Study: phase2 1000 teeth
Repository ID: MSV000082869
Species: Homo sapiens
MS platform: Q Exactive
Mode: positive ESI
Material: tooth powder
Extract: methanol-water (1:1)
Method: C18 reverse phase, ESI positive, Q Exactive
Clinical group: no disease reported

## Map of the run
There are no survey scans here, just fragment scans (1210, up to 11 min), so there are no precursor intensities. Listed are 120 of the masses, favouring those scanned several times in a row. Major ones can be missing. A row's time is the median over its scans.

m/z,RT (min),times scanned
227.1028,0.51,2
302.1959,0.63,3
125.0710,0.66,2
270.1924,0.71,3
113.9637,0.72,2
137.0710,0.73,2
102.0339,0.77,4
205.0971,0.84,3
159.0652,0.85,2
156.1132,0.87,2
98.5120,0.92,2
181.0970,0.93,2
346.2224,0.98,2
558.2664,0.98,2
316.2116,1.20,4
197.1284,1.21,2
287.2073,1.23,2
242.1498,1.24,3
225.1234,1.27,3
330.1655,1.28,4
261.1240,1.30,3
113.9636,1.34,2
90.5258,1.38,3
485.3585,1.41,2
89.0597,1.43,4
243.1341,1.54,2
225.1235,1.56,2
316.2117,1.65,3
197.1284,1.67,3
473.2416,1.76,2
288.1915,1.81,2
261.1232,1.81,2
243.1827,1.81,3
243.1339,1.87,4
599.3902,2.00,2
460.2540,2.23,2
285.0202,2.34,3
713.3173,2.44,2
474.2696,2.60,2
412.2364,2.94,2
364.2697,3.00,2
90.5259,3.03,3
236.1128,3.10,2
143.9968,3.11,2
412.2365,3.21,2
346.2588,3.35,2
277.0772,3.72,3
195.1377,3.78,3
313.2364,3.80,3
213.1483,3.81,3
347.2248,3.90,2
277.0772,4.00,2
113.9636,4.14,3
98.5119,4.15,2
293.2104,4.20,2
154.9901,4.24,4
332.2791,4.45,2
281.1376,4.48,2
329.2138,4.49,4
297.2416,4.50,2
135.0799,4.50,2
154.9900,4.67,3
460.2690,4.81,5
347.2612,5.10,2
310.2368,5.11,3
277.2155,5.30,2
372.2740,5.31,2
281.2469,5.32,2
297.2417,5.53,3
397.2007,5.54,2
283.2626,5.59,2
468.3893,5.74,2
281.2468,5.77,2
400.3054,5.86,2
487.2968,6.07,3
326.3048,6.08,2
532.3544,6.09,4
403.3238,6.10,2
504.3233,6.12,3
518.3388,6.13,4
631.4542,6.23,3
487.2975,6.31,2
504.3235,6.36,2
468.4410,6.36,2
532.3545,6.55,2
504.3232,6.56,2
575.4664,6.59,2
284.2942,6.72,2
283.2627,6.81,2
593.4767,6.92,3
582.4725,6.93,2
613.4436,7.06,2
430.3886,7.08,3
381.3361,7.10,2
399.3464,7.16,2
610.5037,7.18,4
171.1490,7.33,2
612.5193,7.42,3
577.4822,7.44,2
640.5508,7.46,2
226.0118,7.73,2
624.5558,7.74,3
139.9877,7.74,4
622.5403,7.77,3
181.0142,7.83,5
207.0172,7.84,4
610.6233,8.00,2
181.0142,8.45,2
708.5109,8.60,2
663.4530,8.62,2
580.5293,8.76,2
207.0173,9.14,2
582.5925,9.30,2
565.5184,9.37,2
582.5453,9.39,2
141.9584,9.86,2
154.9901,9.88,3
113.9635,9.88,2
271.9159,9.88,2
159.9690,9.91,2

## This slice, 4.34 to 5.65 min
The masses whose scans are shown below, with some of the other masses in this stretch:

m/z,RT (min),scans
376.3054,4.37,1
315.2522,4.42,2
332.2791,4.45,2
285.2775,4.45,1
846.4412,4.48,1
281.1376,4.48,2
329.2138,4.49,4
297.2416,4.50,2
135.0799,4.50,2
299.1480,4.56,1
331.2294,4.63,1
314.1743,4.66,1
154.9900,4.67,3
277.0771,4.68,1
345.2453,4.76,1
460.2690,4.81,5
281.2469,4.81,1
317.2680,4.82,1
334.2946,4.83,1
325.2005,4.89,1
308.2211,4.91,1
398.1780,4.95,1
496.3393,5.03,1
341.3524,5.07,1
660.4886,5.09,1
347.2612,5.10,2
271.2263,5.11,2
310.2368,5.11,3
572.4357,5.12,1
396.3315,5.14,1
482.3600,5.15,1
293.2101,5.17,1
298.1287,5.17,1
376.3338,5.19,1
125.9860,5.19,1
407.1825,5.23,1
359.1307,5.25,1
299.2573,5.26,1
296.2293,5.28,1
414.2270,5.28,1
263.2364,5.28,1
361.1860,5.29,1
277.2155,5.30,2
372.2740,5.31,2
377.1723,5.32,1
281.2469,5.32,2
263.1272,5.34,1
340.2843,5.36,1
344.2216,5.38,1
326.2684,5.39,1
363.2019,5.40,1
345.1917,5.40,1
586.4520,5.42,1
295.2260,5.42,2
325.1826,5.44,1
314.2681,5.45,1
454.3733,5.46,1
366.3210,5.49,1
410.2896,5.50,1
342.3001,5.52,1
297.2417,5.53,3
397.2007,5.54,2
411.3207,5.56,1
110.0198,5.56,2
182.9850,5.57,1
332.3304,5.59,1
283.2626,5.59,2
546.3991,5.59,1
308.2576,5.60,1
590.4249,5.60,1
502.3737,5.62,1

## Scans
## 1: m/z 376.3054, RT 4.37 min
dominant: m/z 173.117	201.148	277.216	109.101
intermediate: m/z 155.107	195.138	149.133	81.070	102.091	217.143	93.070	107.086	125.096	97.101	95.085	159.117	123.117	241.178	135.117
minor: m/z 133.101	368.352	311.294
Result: The ion is C20H42NO5+. Estimated probability 0.91.
Annotated peaks:
- 81.070: C6H9+
- 93.070: C7H9+
- 95.085: C7H11+
- 97.101: C7H13+
- 107.086: C8H11+
- 109.101: C8H13+
- 123.117: C9H15+
- 125.096: C8H13O+
- 133.101: C10H13+
- 135.117: C10H15+
- 149.133: C11H17+
- 155.107: C9H15O2+
- 159.117: C12H15+
- 173.117: C9H17O3+
- 195.138: C12H19O2+
- 201.148: C11H21O3+ (C9H21NO2 lost)
- 217.143: C11H21O4+ (C9H21NO lost)
- 277.216: C18H29O2+

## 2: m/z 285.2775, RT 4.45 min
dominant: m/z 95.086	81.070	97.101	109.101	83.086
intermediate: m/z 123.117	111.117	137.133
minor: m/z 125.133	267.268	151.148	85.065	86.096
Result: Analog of FA 18:2; mass difference +4.0313, +H4. That gives C18H36O2 ([M+H]+). Most simply four more hydrogens, position undetermined. The formula is firmer than the structure.
Annotated peaks:
- 81.070: C6H9+
- 83.086: C6H11+
- 95.086: C7H11+
- 97.101: C7H13+ (C11H24O2 lost)
- 109.101: C8H13+
- 111.117: C8H15+ (C10H22O2 lost)
- 123.117: C9H15+
- 125.133: C9H17+ (C9H20O2 lost)
- 137.133: C10H17+

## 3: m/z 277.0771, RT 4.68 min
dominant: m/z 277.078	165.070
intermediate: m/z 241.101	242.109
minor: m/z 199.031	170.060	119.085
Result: Tentatively (2-Chlorophenyl)diphenylmethanol, OC(c1ccccc1)(c1ccccc1)c1ccccc1Cl (C19H15ClO, [M+H-H2O]+). Estimated probability 0.67.
Annotated peaks:
- 165.070: C13H9+ (C6H5Cl lost)
- 199.031: C13H8Cl+ (C6H6 lost)
- 241.101: C19H13+ (HCl lost)
- 242.109: C19H14+•
- 277.078: C19H14Cl+ (precursor)
Chance of each structure for C19H15ClO [M+H-H2O]+:
- (2-Chlorophenyl)diphenylmethanol, OC(c1ccccc1)(c1ccccc1)c1ccccc1Cl, p=0.67
- (4-chlorophenyl)-diphenylmethanol, OC(c1ccccc1)(c1ccccc1)c1ccc(Cl)cc1, p=0.03
- not listed, p=0.30

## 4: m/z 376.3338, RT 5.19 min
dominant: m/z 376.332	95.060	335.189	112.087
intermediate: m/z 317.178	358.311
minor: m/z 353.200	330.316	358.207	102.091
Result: [M+H]+ of FA 18:1 amide of histamine, C23H41N3O; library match, given at the level the spectrum supports. The chain is known only by its carbons and double bonds.
Annotated peaks:
- 95.060: C5H7N2+
- 112.087: C5H10N3+
- 376.332: C23H42N3O+ (precursor)

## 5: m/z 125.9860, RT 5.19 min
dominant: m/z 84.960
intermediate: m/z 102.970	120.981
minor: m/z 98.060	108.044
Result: Probably not a sample metabolite as such: calcium adduct ion, CaC3H4NO2+. Estimated probability 0.65.

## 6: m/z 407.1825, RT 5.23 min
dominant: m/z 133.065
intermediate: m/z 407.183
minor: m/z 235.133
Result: Ion formula probably C23H28NaO5+. Estimated probability 0.76. Likely class: Benzene and substituted derivatives.
Annotated peaks:
- 133.065: C9H9O+
- 235.133: C14H19O3+ (C9H9NaO2 lost)
- 407.183: C23H28NaO5+ (precursor)

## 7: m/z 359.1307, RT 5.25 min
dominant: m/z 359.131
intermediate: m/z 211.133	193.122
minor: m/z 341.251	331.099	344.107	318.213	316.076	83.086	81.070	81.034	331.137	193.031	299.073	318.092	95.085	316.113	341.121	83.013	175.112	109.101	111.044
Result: Neutral losses: CO to 331.137, C2H4 to 331.099. Low-mass fragments fit 109.101 C8H13+, 95.085 C7H11+, 83.086 C6H11+, 83.013 C4H3O2+, 81.070 C6H9+, 81.034 C5H5O+. Formula: undetermined. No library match.

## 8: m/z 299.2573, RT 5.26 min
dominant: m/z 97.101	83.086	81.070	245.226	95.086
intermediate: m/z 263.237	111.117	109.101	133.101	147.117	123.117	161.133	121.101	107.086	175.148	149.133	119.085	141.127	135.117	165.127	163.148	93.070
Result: Likely formula C18H34O3 ([M+H]+, ion C18H35O3+). Estimated probability 0.80.
Annotated peaks:
- 81.070: C6H9+
- 83.086: C6H11+
- 93.070: C7H9+
- 95.086: C7H11+
- 97.101: C7H13+
- 107.086: C8H11+
- 109.101: C8H13+ (C10H22O3 lost)
- 111.117: C8H15+ (C10H20O3 lost)
- 119.085: C9H11+
- 121.101: C9H13+
- 123.117: C9H15+ (C9H20O3 lost)
- 133.101: C10H13+
- 135.117: C10H15+
- 141.127: C9H17O+ (C9H18O2 lost)
- 147.117: C11H15+
- 149.133: C11H17+
- 161.133: C12H17+
- 163.148: C12H19+
- 245.226: C18H29+ (3 H2O lost)
- 263.237: C18H31O+ (2 H2O lost)
Chance of each structure for C18H34O3 [M+H]+:
- FA 18:1+1O, CCCCCCCCC1OC1CCCCCCCC(=O)O, p=0.31
- 10-Oxooctadecanoic acid, CCCCCCCCC(=O)CCCCCCCCC(=O)O, p=0.05
- 12-Oxooctadecanoic acid, CCCCCCC(=O)CCCCCCCCCCC(=O)O, p=0.04
- not listed, p=0.60

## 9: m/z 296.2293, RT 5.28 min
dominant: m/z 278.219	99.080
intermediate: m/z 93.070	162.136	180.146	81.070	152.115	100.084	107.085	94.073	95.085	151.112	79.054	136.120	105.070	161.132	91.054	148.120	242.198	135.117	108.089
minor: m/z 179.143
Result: The ion is C18H31O3+. The selected precursor is its M+1 isotope peak.

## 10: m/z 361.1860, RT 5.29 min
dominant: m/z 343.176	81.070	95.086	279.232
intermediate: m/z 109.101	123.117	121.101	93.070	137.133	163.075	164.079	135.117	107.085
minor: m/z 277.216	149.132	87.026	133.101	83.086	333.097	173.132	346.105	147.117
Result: Neutral losses: H2O to 343.176. Ranked ion formulas (unconfirmed): C17H29O8+, score 0.53; C18H25N4O4+, score 0.40. If C17H29O8+: assigned product ions: 343.176 C17H27O7+, 173.132 C13H17+, 163.075 C10H11O2+, 149.132 C11H17+, 147.117 C11H15+, 137.133 C10H17+, 135.117 C10H15+, 133.101 C10H13+, 123.117 C9H15+, 121.101 C9H13+, 109.101 C8H13+, 107.085 C8H11+, 95.086 C7H11+, 93.070 C7H9+, 83.086 C6H11+, 81.070 C6H9+. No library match.

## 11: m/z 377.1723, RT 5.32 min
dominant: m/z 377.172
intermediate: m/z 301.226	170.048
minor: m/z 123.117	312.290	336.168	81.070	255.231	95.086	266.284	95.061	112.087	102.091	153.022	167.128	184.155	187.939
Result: Ion formula probably C22H26NaO4+. Another ion of the same compound would help confirm this.

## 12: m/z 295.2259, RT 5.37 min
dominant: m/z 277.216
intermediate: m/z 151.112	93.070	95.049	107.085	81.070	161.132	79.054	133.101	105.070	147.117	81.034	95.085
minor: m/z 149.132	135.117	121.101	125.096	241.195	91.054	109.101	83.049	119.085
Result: A weak lead: FA 18:3;O, C18H30O3, [M+H]+. Estimated probability 0.55.
Annotated peaks:
- 79.054: C6H7+
- 81.034: C5H5O+
- 81.070: C6H9+
- 83.049: C5H7O+
- 91.054: C7H7+
- 93.070: C7H9+
- 95.049: C6H7O+
- 95.085: C7H11+
- 105.070: C8H9+ (C10H22O3 lost)
- 107.085: C8H11+ (C10H20O3 lost)
- 109.101: C8H13+ (C10H18O3 lost)
- 119.085: C9H11+ (C9H20O3 lost)
- 121.101: C9H13+ (C9H18O3 lost)
- 125.096: C8H13O+ (C10H18O2 lost)
- 133.101: C10H13+ (C8H18O3 lost)
- 135.117: C10H15+ (C8H16O3 lost)
- 147.117: C11H15+ (C7H16O3 lost)
- 149.132: C11H17+ (C7H14O3 lost)
- 151.112: C10H15O+ (C8H16O2 lost)
- 161.132: C12H17+ (C6H14O3 lost)
- 241.195: C18H25+ (3 H2O lost)
- 277.216: C18H29O2+ (H2O lost)

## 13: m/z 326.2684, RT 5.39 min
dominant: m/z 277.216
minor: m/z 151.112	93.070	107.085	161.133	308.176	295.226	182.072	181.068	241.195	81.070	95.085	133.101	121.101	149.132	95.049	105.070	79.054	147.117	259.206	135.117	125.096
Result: A weak lead: FA 18:3;O methyl ester, C19H32O3, [M+NH4]+. Estimated probability 0.57.
Annotated peaks:
- 79.054: C6H7+
- 81.070: C6H9+
- 93.070: C7H9+
- 95.049: C6H7O+
- 95.085: C7H11+
- 105.070: C8H9+
- 107.085: C8H11+
- 121.101: C9H13+
- 125.096: C8H13O+
- 133.101: C10H13+
- 135.117: C10H15+ (C9H21NO3 lost)
- 147.117: C11H15+
- 149.132: C11H17+ (C8H19NO3 lost)
- 151.112: C10H15O+ (C9H21NO2 lost)
- 161.133: C12H17+
- 241.195: C18H25+
- 259.206: C18H27O+
- 277.216: C18H29O2+
- 295.226: C18H31O3+ (CH5N lost)

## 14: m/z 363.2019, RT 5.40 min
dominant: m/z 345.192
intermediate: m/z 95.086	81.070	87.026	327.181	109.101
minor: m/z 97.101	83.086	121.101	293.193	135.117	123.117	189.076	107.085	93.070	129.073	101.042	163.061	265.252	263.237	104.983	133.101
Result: Neutral losses: H2O to 345.192, 2 H2O to 327.181. Ranked ion formulas (unconfirmed): C17H31O8+, score 0.56; C18H27N4O4+, score 0.38. If right, neutral C17H30O8, [M+H]+. If C17H31O8+: peaks explained: 345.192 C17H29O7+, 327.181 C17H27O6+, 189.076 C8H13O5+, 163.061 C6H11O5+, 135.117 C10H15+, 133.101 C10H13+, 123.117 C9H15+, 121.101 C9H13+, 109.101 C8H13+, 107.085 C8H11+, 104.983 C2HO5+, 97.101 C7H13+, 95.086 C7H11+, 93.070 C7H9+, 83.086 C6H11+, 81.070 C6H9+. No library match.

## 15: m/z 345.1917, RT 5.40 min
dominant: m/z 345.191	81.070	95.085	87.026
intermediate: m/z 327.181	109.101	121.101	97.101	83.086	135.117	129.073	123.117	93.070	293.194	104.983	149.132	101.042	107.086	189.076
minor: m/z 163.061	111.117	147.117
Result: Neutral losses: H2O to 327.181. Low-mass fragments fit 149.132 C11H17+, 147.117 C11H15+, 135.117 C10H15+, 123.117 C9H15+, 121.101 C9H13+, 111.117 C8H15+, 109.101 C8H13+, 107.086 C8H11+, 97.101 C7H13+, 95.085 C7H11+, 93.070 C7H9+, 83.086 C6H11+, 81.070 C6H9+. Formula: undetermined. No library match.

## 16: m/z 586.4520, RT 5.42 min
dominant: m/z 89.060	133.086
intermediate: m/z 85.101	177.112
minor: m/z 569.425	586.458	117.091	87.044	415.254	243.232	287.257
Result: Likely CCCCCCCCCCCOCCOCCOCCOCCOCCOCCOCCOCCOCCO or a close isomer (C29H60O10, [M+NH4]+). Estimated probability 0.70. Likely class: Organooxygen compounds.
Annotated peaks:
- 85.101: C6H13+
- 87.044: C4H7O2+
- 89.060: C4H9O2+
- 117.091: C6H13O2+
- 133.086: C6H13O3+
- 177.112: C8H17O4+
- 243.232: C15H31O2+
- 287.257: C17H35O3+
- 415.254: C18H39O10+ (C11H25N lost)
- 569.425: C29H61O10+ (NH3 lost)
- 586.458: C29H64NO10+ (precursor)

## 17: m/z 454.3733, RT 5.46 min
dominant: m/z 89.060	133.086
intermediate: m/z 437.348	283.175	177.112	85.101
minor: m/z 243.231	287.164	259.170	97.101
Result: Tentatively CCCCCCCCCCCOCCOCCOCCOCCOCCOCCO or a related isomer (C23H48O7, [M+NH4]+). Estimated probability 0.66. Likely class: Organooxygen compounds.
Annotated peaks:
- 85.101: C6H13+
- 89.060: C4H9O2+
- 97.101: C7H13+
- 133.086: C6H13O3+
- 177.112: C8H17O4+
- 243.231: C15H31O2+
- 283.175: C12H27O7+ (C11H25N lost)
- 437.348: C23H49O7+ (NH3 lost)

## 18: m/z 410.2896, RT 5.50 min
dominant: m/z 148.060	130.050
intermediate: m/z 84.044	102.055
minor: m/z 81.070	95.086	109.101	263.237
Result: Likely formula C23H39NO5 ([M+H]+, ion C23H40NO5+). Estimated probability 0.98.
Annotated peaks:
- 81.070: C6H9+
- 84.044: C4H6NO+
- 95.086: C7H11+
- 102.055: C4H8NO2+
- 109.101: C8H13+
- 130.050: C5H8NO3+
- 148.060: C5H10NO4+
- 263.237: C18H31O+ (C5H9NO4 lost)

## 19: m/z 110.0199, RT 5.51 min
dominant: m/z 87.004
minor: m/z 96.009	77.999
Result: Reads as inorganic or metal-containing ion. Estimated probability 0.92.

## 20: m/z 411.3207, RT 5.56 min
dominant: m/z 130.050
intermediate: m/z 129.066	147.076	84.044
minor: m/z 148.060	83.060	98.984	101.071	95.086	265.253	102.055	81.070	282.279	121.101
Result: Likely formula C23H42N2O4 ([M+H]+, ion C23H43N2O4+). Estimated probability 0.97. Likely class: Carboxylic acids and derivatives.
Annotated peaks:
- 81.070: C6H9+
- 83.060: C4H7N2+
- 84.044: C4H6NO+
- 95.086: C7H11+
- 101.071: C4H9N2O+
- 102.055: C4H8NO2+
- 121.101: C9H13+
- 129.066: C5H9N2O2+
- 130.050: C5H8NO3+
- 147.076: C5H11N2O3+
- 148.060: C5H10NO4+
- 265.253: C18H33O+ (C5H10N2O3 lost)
- 282.279: C18H36NO+ (C5H7NO3 lost)

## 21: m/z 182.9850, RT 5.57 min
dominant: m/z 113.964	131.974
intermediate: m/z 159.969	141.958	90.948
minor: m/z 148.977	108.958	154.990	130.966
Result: Reads as inorganic or metal-containing ion. Estimated probability 0.80.

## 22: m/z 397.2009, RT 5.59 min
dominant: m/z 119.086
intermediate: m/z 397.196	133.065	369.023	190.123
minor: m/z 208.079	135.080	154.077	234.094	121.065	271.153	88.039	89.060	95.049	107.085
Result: Likely formula C24H28O5 ([M+H]+, ion C24H29O5+). Estimated probability 0.71.
Annotated peaks:
- 95.049: C6H7O+
- 107.085: C8H11+
- 119.086: C9H11+
- 121.065: C8H9O+
- 133.065: C9H9O+
- 135.080: C9H11O+
- 271.153: C14H23O5+ (C10H6 lost)
- 397.196: C24H29O5+ (precursor)

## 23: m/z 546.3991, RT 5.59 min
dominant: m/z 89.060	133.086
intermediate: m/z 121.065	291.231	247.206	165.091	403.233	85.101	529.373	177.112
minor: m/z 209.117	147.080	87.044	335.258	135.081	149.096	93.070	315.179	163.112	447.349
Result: Tentatively CCCCCCCCCc1ccc(OCCOCCOCCOCCOCCOCCOCCO)cc1 or a related isomer (C29H52O8, [M+NH4]+). Estimated probability 0.52.
Annotated peaks:
- 85.101: C6H13+
- 87.044: C4H7O2+
- 93.070: C7H9+
- 121.065: C8H9O+
- 135.081: C9H11O+
- 147.080: C10H11O+
- 149.096: C10H13O+
- 163.112: C11H15O+
- 165.091: C10H13O2+
- 209.117: C12H17O3+
- 247.206: C17H27O+
- 291.231: C19H31O2+
- 315.179: C16H27O6+
- 403.233: C20H35O8+ (C9H21N lost)
- 447.349: C28H47O4+
- 529.373: C29H53O8+ (NH3 lost)
Chance of each structure for C29H52O8 [M+NH4]+:
- CCCCCCCCCc1ccc(OCCOCCOCCOCCOCCOCCOCCO)cc1, p=0.22
- CCCCCCC(C)(C)c1ccc(OCCOCCOCCOCCOCCOCCOCCO)cc1, p=0.18
- not listed, p=0.60

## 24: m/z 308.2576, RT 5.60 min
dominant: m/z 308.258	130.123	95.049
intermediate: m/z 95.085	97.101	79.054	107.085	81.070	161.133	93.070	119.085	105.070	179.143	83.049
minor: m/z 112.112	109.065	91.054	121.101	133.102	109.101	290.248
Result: The ion is C19H34NO2+. Estimated probability 0.99.
Annotated peaks:
- 79.054: C6H7+
- 81.070: C6H9+
- 83.049: C5H7O+
- 91.054: C7H7+
- 93.070: C7H9+
- 95.049: C6H7O+
- 95.085: C7H11+
- 97.101: C7H13+
- 105.070: C8H9+
- 107.085: C8H11+
- 109.065: C7H9O+ (C12H25NO lost)
- 109.101: C8H13+ (C11H21NO2 lost)
- 112.112: C7H14N+ (C12H20O2 lost)
- 119.085: C9H11+ (C10H23NO2 lost)
- 121.101: C9H13+ (C10H21NO2 lost)
- 130.123: C7H16NO+ (C12H18O lost)
- 133.102: C10H13+ (C9H21NO2 lost)
- 161.133: C12H17+ (C7H17NO2 lost)
- 179.143: C12H19O+ (C7H15NO lost)
- 290.248: C19H32NO+ (H2O lost)
- 308.258: C19H34NO2+ (precursor)

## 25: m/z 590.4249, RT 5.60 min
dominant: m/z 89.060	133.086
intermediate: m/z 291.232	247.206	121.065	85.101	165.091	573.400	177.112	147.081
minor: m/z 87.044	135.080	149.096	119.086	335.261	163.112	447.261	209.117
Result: Tentatively CCCCCCCCCc1ccc(OCCOCCOCCOCCOCCOCCOCCOCCO)cc1 or a related isomer (C31H56O9, [M+NH4]+). Estimated probability 0.52.
Annotated peaks:
- 85.101: C6H13+
- 87.044: C4H7O2+
- 119.086: C9H11+
- 121.065: C8H9O+
- 135.080: C9H11O+
- 147.081: C10H11O+
- 149.096: C10H13O+
- 163.112: C11H15O+
- 165.091: C10H13O2+
- 209.117: C12H17O3+
- 247.206: C17H27O+
- 291.232: C19H31O2+
- 447.261: C22H39O9+ (C9H21N lost)
- 573.400: C31H57O9+ (NH3 lost)
Chance of each structure for C31H56O9 [M+NH4]+:
- CCCCCCCCCc1ccc(OCCOCCOCCOCCOCCOCCOCCOCCO)cc1, p=0.30
- CCCCCCC(C)(C)c1ccc(OCCOCCOCCOCCOCCOCCOCCOCCO)cc1, p=0.20
- not listed, p=0.50

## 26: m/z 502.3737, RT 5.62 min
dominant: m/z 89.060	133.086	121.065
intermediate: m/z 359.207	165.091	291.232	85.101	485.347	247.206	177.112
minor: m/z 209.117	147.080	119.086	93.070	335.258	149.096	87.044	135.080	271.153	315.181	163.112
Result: Likely formula C27H48O7 ([M+NH4]+, ion C27H52NO7+). Estimated probability 1.00. Likely class: Benzene and substituted derivatives.
Annotated peaks:
- 85.101: C6H13+
- 87.044: C4H7O2+
- 93.070: C7H9+
- 119.086: C9H11+
- 121.065: C8H9O+
- 135.080: C9H11O+
- 147.080: C10H11O+
- 149.096: C10H13O+
- 163.112: C11H15O+
- 165.091: C10H13O2+
- 209.117: C12H17O3+
- 247.206: C17H27O+
- 271.153: C14H23O5+
- 315.181: C16H27O6+ (C11H25NO lost)
- 359.207: C18H31O7+ (C9H21N lost)
- 485.347: C27H49O7+ (NH3 lost)
Chance of each structure for C27H48O7 [M+NH4]+:
- CCCCCCC(C)(C)c1ccc(OCCOCCOCCOCCOCCOCCO)cc1, p=0.21
- CCCCCCCCCc1ccc(OCCOCCOCCOCCOCCOCCO)cc1, p=0.14
- not listed, p=0.65

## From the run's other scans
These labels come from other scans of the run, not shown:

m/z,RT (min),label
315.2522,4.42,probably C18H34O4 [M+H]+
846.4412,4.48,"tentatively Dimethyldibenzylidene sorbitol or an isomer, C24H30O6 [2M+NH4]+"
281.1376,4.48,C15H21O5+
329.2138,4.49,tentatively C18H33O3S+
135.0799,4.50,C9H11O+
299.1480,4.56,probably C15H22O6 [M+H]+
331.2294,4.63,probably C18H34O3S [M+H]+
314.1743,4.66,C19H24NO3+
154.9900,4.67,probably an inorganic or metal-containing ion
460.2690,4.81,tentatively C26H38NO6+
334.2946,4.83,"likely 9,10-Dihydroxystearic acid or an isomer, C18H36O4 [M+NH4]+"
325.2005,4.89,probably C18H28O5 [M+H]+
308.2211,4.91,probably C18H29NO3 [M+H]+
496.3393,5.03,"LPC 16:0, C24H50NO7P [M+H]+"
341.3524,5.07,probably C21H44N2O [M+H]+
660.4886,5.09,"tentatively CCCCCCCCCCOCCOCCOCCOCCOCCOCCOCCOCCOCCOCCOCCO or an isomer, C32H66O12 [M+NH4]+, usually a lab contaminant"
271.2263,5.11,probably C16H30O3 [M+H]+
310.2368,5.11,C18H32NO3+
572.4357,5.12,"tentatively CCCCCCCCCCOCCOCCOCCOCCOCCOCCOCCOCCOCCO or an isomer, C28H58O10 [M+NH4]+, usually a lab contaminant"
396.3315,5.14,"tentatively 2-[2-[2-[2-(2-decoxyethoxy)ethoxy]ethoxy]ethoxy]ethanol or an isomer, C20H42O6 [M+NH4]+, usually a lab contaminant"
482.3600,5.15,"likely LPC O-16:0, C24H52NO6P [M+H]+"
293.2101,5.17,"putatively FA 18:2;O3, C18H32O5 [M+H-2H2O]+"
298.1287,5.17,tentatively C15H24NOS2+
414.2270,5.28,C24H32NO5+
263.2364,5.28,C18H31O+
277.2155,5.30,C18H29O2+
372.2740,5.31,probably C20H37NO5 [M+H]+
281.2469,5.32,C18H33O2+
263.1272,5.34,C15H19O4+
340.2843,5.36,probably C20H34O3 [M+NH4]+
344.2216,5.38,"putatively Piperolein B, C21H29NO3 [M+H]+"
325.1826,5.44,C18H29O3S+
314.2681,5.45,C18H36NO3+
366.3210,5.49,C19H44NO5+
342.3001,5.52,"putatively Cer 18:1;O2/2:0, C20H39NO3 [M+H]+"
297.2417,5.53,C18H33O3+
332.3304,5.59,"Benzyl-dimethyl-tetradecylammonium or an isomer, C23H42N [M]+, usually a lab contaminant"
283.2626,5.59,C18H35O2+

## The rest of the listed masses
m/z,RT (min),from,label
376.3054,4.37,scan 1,C20H42NO5+
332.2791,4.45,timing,probably [M+NH4]+ of the molecule that gives 315.2522 (C18H34O4)
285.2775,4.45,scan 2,probably C18H36O2 [M+H]+
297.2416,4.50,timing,probably [M+H-H2O]+ of the molecule that gives 315.2522 (C18H34O4)
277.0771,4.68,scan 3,"tentatively (2-Chlorophenyl)diphenylmethanol, C19H15ClO [M+H-H2O]+"
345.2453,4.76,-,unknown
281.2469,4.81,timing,"probably [M+H-2H2O]+ of the molecule that gives 334.2946 (likely 9,10-Dihydroxystearic acid or an isomer)"
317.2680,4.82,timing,"probably [M+H]+ of the molecule that gives 334.2946 (likely 9,10-Dihydroxystearic acid or an isomer)"
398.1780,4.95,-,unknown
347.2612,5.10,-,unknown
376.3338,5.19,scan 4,"putatively FA 18:1 amide of histamine, C23H41N3O [M+H]+"
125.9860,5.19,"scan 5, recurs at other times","probably a calcium adduct ion (perhaps background, or a peak's tail)"
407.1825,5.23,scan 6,tentatively C23H28NaO5+
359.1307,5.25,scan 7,unknown
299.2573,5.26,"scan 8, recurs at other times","probably C18H34O3 [M+H]+ (perhaps background, or a peak's tail)"
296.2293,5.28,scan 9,perhaps an isotope peak of C18H31O3+
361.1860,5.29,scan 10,unknown
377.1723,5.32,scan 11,tentatively C22H26NaO4+
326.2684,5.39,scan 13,"tentatively FA 18:3;O methyl ester, C19H32O3 [M+NH4]+"
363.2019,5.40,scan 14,unknown
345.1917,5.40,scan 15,unknown
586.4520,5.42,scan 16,"likely CCCCCCCCCCCOCCOCCOCCOCCOCCOCCOCCOCCOCCO or an isomer, C29H60O10 [M+NH4]+, usually a lab contaminant"
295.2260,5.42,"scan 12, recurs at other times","tentatively FA 18:3;O, C18H30O3 [M+H]+ (perhaps background, or a peak's tail)"
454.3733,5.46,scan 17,"tentatively CCCCCCCCCCCOCCOCCOCCOCCOCCOCCO or an isomer, C23H48O7 [M+NH4]+, usually a lab contaminant"
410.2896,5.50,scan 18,probably C23H39NO5 [M+H]+
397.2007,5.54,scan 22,probably C24H28O5 [M+H]+
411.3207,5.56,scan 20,probably C23H42N2O4 [M+H]+
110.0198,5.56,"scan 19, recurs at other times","probably an inorganic or metal-containing ion (perhaps background, or a peak's tail)"
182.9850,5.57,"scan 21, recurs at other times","probably an inorganic or metal-containing ion (perhaps background, or a peak's tail)"
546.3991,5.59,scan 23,"tentatively CCCCCCCCCc1ccc(OCCOCCOCCOCCOCCOCCOCCO)cc1 or an isomer, C29H52O8 [M+NH4]+, usually a lab contaminant"
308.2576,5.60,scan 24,C19H34NO2+
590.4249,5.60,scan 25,"tentatively CCCCCCCCCc1ccc(OCCOCCOCCOCCOCCOCCOCCOCCO)cc1 or an isomer, C31H56O9 [M+NH4]+, usually a lab contaminant"
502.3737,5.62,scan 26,probably C27H48O7 [M+NH4]+

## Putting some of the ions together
- At 4.42 min, 3 masses probably come from one molecule, C18H34O4: 315.2522 [M+H]+, 332.2791 [M+NH4]+ and 297.2416 [M+H-H2O]+.
- At 4.83 min, 3 masses probably come from one molecule, likely 9,10-Dihydroxystearic acid or an isomer (C18H36O4): 334.2946 [M+NH4]+, 317.2680 [M+H]+ and 281.2469 [M+H-2H2O]+.